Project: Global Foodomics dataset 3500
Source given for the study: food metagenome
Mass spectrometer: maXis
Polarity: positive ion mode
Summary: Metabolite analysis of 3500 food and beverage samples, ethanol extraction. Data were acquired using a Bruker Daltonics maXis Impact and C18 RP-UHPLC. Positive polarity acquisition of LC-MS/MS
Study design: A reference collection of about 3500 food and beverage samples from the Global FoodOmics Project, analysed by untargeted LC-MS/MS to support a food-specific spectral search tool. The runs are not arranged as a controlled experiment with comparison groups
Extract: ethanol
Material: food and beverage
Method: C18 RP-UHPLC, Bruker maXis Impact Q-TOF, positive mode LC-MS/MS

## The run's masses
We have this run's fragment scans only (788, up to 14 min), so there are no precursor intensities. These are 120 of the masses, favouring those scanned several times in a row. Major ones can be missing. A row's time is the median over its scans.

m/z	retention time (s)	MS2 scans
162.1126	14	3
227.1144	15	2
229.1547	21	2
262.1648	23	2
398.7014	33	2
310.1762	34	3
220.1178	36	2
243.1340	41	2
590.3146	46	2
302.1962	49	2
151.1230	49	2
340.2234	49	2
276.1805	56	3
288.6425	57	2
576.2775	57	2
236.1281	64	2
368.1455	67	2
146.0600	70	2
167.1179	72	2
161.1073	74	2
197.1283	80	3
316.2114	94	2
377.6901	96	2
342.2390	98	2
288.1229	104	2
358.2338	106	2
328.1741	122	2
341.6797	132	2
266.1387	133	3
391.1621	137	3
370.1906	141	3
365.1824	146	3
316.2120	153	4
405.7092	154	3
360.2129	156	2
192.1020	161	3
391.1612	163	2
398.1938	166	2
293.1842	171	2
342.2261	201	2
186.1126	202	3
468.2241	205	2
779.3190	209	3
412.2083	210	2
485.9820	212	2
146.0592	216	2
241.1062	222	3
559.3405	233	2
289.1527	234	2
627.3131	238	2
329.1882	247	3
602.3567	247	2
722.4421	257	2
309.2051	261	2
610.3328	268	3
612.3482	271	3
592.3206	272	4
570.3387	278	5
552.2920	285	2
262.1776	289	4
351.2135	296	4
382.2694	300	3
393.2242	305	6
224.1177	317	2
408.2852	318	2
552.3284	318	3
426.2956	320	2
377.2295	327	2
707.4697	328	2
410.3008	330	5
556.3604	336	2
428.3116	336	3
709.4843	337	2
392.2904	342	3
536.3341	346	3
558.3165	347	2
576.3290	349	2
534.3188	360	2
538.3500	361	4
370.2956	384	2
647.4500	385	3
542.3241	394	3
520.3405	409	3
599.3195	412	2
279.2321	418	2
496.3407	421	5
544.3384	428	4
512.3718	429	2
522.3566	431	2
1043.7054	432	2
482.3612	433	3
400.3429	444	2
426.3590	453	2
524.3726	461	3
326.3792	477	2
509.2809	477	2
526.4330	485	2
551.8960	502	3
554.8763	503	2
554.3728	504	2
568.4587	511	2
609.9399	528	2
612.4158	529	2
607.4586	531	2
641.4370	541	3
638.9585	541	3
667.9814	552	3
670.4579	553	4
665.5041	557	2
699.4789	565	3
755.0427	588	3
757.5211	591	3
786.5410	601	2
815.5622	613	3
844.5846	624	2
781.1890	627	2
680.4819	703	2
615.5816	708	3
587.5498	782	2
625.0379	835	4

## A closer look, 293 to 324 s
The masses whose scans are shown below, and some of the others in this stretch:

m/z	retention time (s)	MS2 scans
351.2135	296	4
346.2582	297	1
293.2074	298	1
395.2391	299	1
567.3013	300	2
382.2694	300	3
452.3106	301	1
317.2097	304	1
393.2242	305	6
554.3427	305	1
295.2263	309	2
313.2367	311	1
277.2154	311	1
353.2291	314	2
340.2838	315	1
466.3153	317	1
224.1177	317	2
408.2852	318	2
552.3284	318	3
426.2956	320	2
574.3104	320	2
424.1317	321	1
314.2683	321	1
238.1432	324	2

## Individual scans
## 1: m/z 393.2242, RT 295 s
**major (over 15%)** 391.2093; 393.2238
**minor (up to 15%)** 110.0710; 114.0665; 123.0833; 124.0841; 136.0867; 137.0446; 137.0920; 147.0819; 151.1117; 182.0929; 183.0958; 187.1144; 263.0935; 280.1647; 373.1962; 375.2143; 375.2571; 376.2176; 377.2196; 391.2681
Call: Tentative composition C20H34NaO6+. A better scan would help confirm this. Confidence 0.69.
Assigned peaks: 137.0446 C4H9O5+; 147.0819 C10H11O+; 151.1117 C10H15O+; 375.2143 C20H32NaO5+ (loss of H2O); 393.2238 C20H34NaO6+ (precursor)

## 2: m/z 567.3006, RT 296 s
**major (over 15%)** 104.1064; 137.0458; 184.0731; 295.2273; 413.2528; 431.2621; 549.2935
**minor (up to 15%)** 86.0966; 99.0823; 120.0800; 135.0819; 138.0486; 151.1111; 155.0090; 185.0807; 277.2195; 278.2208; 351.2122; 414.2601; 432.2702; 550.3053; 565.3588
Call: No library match. Tentative formulas, best first: C31H43N4O4S+, score 0.16. Precursor loses H2O to 549.2935. Low-mass fragments fit 104.1064 C5H14NO+, 86.0966 C5H12N+. Possible markers: 104.1064 (choline).

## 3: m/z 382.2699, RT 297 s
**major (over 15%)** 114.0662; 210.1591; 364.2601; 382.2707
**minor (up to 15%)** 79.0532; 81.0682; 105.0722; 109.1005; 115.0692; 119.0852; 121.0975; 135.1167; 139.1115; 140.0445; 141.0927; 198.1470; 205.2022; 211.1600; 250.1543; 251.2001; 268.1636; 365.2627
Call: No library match. No formula scored well. Precursor loses H2O to 364.2601. Low-mass fragments fit 114.0662 C4H8N3O+.

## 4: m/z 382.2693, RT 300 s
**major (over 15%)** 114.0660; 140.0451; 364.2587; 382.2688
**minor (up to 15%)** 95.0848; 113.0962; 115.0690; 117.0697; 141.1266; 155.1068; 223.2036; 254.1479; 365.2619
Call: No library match. Tentative formulas, best first: C20H36N3O4+, score 0.63. The first would be C20H35N3O4 as [M+H]+. Under C20H36N3O4+: peaks explained: 364.2587 C20H34N3O3+, 155.1068 C9H15O2+, 140.0451 C5H6N3O2+, 114.0660 C4H8N3O+. Precursor loses H2O to 364.2587.

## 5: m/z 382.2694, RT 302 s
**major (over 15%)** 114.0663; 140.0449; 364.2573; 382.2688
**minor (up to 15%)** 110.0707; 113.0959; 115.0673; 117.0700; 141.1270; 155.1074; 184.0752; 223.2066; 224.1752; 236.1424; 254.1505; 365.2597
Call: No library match. Tentative formulas, best first: C20H36N3O4+, score 0.51. The first would be C20H35N3O4 as [M+H]+. Under C20H36N3O4+: assigned product ions: 254.1505 C12H20N3O3+, 155.1074 C9H15O2+, 141.1270 C9H17O+, 140.0449 C5H6N3O2+, 114.0663 C4H8N3O+, 113.0959 C7H13O+.

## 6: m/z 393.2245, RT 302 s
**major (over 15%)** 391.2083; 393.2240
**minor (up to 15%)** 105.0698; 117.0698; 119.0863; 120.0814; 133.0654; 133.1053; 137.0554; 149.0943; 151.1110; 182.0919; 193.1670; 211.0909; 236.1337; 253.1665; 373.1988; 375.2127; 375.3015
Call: Tentative composition C20H34NaO6+.

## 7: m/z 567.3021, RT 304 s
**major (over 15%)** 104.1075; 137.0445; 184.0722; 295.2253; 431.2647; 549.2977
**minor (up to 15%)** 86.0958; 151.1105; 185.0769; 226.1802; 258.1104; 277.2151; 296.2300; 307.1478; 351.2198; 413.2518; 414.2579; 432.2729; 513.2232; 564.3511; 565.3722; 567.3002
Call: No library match. No formula scored well. Low-mass fragments fit 104.1075 C5H14NO+, 86.0958 C5H12N+. Possible markers: 104.1075 (choline).

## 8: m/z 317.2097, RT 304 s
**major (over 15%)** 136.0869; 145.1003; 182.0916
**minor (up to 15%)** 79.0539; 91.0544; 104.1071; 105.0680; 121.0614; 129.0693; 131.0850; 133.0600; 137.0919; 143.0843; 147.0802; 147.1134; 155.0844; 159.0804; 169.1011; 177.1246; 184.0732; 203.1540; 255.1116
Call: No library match. Tentative formulas, best first: C18H30NaO3+, score 0.16. Low-mass fragments fit 169.1011 C13H13+, 136.0869 C7H10N3+, 104.1071 C5H14NO+, 91.0544 C7H7+, 79.0539 C6H7+.

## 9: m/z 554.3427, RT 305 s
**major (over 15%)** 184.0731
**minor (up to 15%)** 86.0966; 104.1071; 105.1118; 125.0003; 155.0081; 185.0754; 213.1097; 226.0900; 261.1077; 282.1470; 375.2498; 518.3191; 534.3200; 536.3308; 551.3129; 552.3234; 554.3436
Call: C26H53NO9P+; most likely C26H52NO9P as [M+H]+. No structure assigned. Confidence 0.94. Class: Glycerophospholipids.
Possible structures for C26H52NO9P [M+H]+ (probability): CC(=O)OC(COCCCCCCCCCCCCCCCC(=O)O)COP(=O)([O-])OCC[N+](C)(C)C (9%); not listed (91%)
Assigned peaks: 104.1071 C5H14NO+; 125.0003 C2H6O4P+; 184.0731 C5H15NO4P+; 554.3436 C26H53NO9P+ (precursor)

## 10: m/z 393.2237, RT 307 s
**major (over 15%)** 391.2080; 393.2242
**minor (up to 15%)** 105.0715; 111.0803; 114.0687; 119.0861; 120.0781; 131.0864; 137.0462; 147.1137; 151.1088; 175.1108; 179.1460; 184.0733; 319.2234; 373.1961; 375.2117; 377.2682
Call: Tentative composition C20H34NaO6+. A better scan would help confirm this.

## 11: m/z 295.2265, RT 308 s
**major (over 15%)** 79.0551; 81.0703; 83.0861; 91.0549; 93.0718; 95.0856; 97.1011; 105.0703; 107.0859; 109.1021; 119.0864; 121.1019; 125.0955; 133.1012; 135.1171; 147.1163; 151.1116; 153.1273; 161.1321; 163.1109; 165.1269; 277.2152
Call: Tentatively the lipid FA 18:3;O (C18H30O3, [M+H]+). A better scan would help confirm this. Confidence 0.52.
Assigned peaks: 79.0551 C6H7+; 81.0703 C6H9+; 83.0861 C6H11+; 91.0549 C7H7+; 95.0856 C7H11+; 97.1011 C7H13+ (loss of C11H18O3); 105.0703 C8H9+ (loss of C10H22O3); 107.0859 C8H11+ (loss of C10H20O3); 109.1021 C8H13+ (loss of C10H18O3); 119.0864 C9H11+ (loss of C9H20O3); 121.1019 C9H13+ (loss of C9H18O3); 133.1012 C10H13+ (loss of C8H18O3); 135.1171 C10H15+ (loss of C8H16O3); 147.1163 C11H15+ (loss of C7H16O3); 151.1116 C10H15O+ (loss of C8H16O2); 153.1273 C10H17O+ (loss of C8H14O2); 161.1321 C12H17+ (loss of C6H14O3); 165.1269 C11H17O+ (loss of C7H14O2)

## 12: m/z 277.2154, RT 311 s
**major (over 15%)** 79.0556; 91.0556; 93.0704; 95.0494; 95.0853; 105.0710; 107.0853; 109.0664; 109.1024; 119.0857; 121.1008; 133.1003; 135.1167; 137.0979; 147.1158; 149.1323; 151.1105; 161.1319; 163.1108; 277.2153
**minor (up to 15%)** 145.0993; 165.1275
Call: Comes out with scan 11, and the two masses fit one molecule, C18H30O3, as [M+H]+ there and [M+H-H2O]+ here. That would make the ion C18H29O2+.

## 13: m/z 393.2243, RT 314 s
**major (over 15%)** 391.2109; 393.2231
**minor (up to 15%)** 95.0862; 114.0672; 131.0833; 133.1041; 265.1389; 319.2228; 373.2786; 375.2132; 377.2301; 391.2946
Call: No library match. No formula scored well. Precursor loses H2O to 375.2132, C2H2O3 to 319.2228. Low-mass fragments fit 95.0862 C7H11+.

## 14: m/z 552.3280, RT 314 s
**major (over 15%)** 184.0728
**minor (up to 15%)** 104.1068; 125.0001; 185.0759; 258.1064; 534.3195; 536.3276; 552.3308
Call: Tentatively the lipid LPC 18:2;O2 (C26H50NO9P, [M+H]+). Confidence 0.75.
Assigned peaks: 104.1068 C5H14NO+; 125.0001 C2H6O4P+; 184.0728 C5H15NO4P+; 534.3195 C26H49NO8P+ (loss of H2O); 552.3308 C26H51NO9P+ (precursor)

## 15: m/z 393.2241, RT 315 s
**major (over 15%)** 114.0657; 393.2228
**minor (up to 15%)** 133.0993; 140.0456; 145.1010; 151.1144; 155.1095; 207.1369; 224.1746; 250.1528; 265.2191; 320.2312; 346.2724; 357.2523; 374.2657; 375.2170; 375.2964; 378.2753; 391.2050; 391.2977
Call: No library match. No formula scored well. Low-mass fragments fit 145.1010 C11H13+, 140.0456 C5H6N3O2+, 114.0657 C4H8N3O+.

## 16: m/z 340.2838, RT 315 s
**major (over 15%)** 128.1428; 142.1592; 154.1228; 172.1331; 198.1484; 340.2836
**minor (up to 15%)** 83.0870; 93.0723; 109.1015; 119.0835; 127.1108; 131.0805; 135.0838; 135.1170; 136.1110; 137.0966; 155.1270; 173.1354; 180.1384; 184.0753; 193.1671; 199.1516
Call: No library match. Tentative formulas, best first: C20H38NO3+, score 0.63. The first would be C20H37NO3 as [M+H]+. Under C20H38NO3+: assigned product ions: 198.1484 C11H20NO2+, 180.1384 C11H18NO+, 172.1331 C9H18NO2+, 154.1228 C9H16NO+, 142.1592 C9H20N+, 137.0966 C9H13O+, 128.1428 C8H18N+, 109.1015 C8H13+.

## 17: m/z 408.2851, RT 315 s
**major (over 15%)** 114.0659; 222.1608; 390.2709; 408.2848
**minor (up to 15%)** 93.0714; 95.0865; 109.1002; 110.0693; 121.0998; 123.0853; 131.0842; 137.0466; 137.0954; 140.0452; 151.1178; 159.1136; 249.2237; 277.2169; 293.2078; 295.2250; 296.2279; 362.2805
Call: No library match. No formula scored well. Precursor loses CH2O2 to 362.2805. Low-mass fragments fit 140.0452 C5H6N3O2+, 114.0659 C4H8N3O+, 95.0865 C7H11+.

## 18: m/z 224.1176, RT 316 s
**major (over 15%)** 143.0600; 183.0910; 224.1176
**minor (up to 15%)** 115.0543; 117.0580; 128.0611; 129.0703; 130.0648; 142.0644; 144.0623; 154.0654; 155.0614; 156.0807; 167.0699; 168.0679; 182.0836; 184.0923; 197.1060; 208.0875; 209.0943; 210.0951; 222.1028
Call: Tentative composition C14H14N3+. The call may need more than this one scan. Confidence 0.72.
Assigned peaks: 115.0543 C9H7+ (loss of C5H7N3); 117.0580 C8H7N+•; 129.0703 C10H9+ (loss of C4H5N3); 130.0648 C9H8N+ (loss of C5H6N2); 143.0600 C9H7N2+ (loss of C5H7N); 154.0654 C11H8N+ (loss of C3H6N2); 155.0614 C10H7N2+ (loss of C4H7N); 156.0807 C11H10N+ (loss of C3H4N2); 168.0679 C11H8N2+•; 182.0836 C12H10N2+•; 208.0875 C13H10N3+ (loss of CH4); 209.0943 C13H11N3+•; 224.1176 C14H14N3+ (precursor)

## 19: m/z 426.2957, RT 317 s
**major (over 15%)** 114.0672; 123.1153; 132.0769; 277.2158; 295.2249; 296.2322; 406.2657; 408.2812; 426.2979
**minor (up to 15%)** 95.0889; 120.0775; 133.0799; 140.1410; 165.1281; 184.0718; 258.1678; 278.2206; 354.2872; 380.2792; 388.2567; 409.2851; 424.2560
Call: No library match. No formula scored well. Low-mass fragments fit 165.1281 C11H17O+.

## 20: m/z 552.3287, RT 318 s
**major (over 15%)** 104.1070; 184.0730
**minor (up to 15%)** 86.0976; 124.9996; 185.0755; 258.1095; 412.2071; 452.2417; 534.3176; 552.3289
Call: Tentatively the lipid LPC 18:2;O2 (C26H50NO9P, [M+H]+). Confidence 0.89.
Assigned peaks: 104.1070 C5H14NO+; 124.9996 C2H6O4P+; 184.0730 C5H15NO4P+; 534.3176 C26H49NO8P+ (loss of H2O); 552.3289 C26H51NO9P+ (precursor)

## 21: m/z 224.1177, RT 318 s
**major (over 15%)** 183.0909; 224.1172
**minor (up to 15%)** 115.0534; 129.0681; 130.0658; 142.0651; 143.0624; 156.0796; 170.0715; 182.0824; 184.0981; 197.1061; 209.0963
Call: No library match. No formula scored well. Precursor loses HCN to 197.1061. Low-mass fragments fit 142.0651 C10H8N+, 130.0658 C9H8N+. Possible markers: 130.0658 (indole methylene).

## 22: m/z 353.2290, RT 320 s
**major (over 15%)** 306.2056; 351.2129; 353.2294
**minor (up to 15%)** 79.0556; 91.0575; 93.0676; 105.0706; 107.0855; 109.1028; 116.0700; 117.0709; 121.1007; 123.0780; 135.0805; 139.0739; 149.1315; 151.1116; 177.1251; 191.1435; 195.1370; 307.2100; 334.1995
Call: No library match. No formula scored well. Low-mass fragments fit 121.1007 C9H13+, 117.0709 C9H9+, 116.0700 C5H10NO2+, 107.0855 C8H11+, 105.0706 C8H9+.

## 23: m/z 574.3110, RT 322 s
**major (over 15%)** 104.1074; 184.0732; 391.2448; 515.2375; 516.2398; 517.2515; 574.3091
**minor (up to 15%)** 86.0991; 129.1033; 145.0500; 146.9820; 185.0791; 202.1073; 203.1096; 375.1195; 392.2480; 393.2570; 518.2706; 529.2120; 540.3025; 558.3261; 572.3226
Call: Comes out with scan 14, and the two masses fit one molecule, C26H50NO9P, as [M+H]+ there and [M+Na]+ here. Tentatively the lipid PC 18:1;O (C26H50NO9P, [M+Na]+). Confidence 0.84.
Assigned peaks: 104.1074 C5H14NO+; 146.9820 C2H5NaO4P+; 202.1073 C9H16NO4+; 391.2448 C21H36NaO5+ (loss of C5H14NO4P); 393.2570 C23H38O3P+; 515.2375 C23H41NaO9P+ (loss of C3H9N); 574.3091 C26H50NNaO9P+ (precursor)

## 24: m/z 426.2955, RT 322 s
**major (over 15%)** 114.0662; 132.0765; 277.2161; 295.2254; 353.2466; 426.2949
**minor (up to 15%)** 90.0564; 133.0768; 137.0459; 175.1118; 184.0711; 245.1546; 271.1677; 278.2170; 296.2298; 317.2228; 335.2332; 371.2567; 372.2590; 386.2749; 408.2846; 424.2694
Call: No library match. Tentative formulas, best first: C22H40N3O5+, score 0.54. The first would be C22H39N3O5 as [M+H]+. Under C22H40N3O5+: fragment formulas: 408.2846 C22H38N3O4+, 371.2567 C19H35N2O5+, 335.2332 C19H31N2O3+, 317.2228 C19H29N2O2+, 295.2254 C13H31N2O5+, 277.2161 C18H29O2+, 271.1677 C13H23N2O4+, 184.0711 C7H10N3O3+, 175.1118 C12H15O+, 133.0768 C8H9N2+, 132.0765 C4H10N3O2+, 114.0662 C4H8N3O+. Precursor loses C3H9NO2 to 335.2332.

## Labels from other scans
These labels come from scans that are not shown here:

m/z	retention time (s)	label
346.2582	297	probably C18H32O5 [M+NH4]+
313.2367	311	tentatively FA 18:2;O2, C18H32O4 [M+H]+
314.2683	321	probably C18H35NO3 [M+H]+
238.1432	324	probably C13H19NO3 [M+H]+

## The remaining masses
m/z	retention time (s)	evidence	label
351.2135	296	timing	probably [M+Na]+ of the molecule that gives 346.2582 (C18H32O5)
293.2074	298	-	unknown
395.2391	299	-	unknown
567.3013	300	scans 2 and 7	unknown
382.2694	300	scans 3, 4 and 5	unknown
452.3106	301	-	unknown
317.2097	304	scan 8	unknown
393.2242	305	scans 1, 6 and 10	tentatively C20H34NaO6+
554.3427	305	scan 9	probably C26H52NO9P [M+H]+
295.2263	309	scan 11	tentatively FA 18:3;O, C18H30O3 [M+H]+
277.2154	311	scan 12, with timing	probably [M+H-H2O]+ of the molecule that gives 295.2263 (tentatively FA 18:3;O)
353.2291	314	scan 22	unknown
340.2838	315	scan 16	unknown
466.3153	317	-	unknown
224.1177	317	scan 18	tentatively C14H14N3+
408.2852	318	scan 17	unknown
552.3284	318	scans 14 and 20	tentatively LPC 18:2;O2, C26H50NO9P [M+H]+
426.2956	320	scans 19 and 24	unknown
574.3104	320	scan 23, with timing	probably [M+Na]+ of the molecule that gives 552.3284 (tentatively LPC 18:2;O2)
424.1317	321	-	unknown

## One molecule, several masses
- At 297 s, 2 masses probably come from one molecule, C18H32O5: 346.2582 [M+NH4]+ and 351.2135 [M+Na]+.
- At 309 s, 2 masses probably come from one molecule, tentatively FA 18:3;O (C18H30O3): 295.2263 [M+H]+ and 277.2154 [M+H-H2O]+.
- At 318 s, 2 masses probably come from one molecule, tentatively LPC 18:2;O2 (C26H50NO9P): 552.3284 [M+H]+ and 574.3104 [M+Na]+.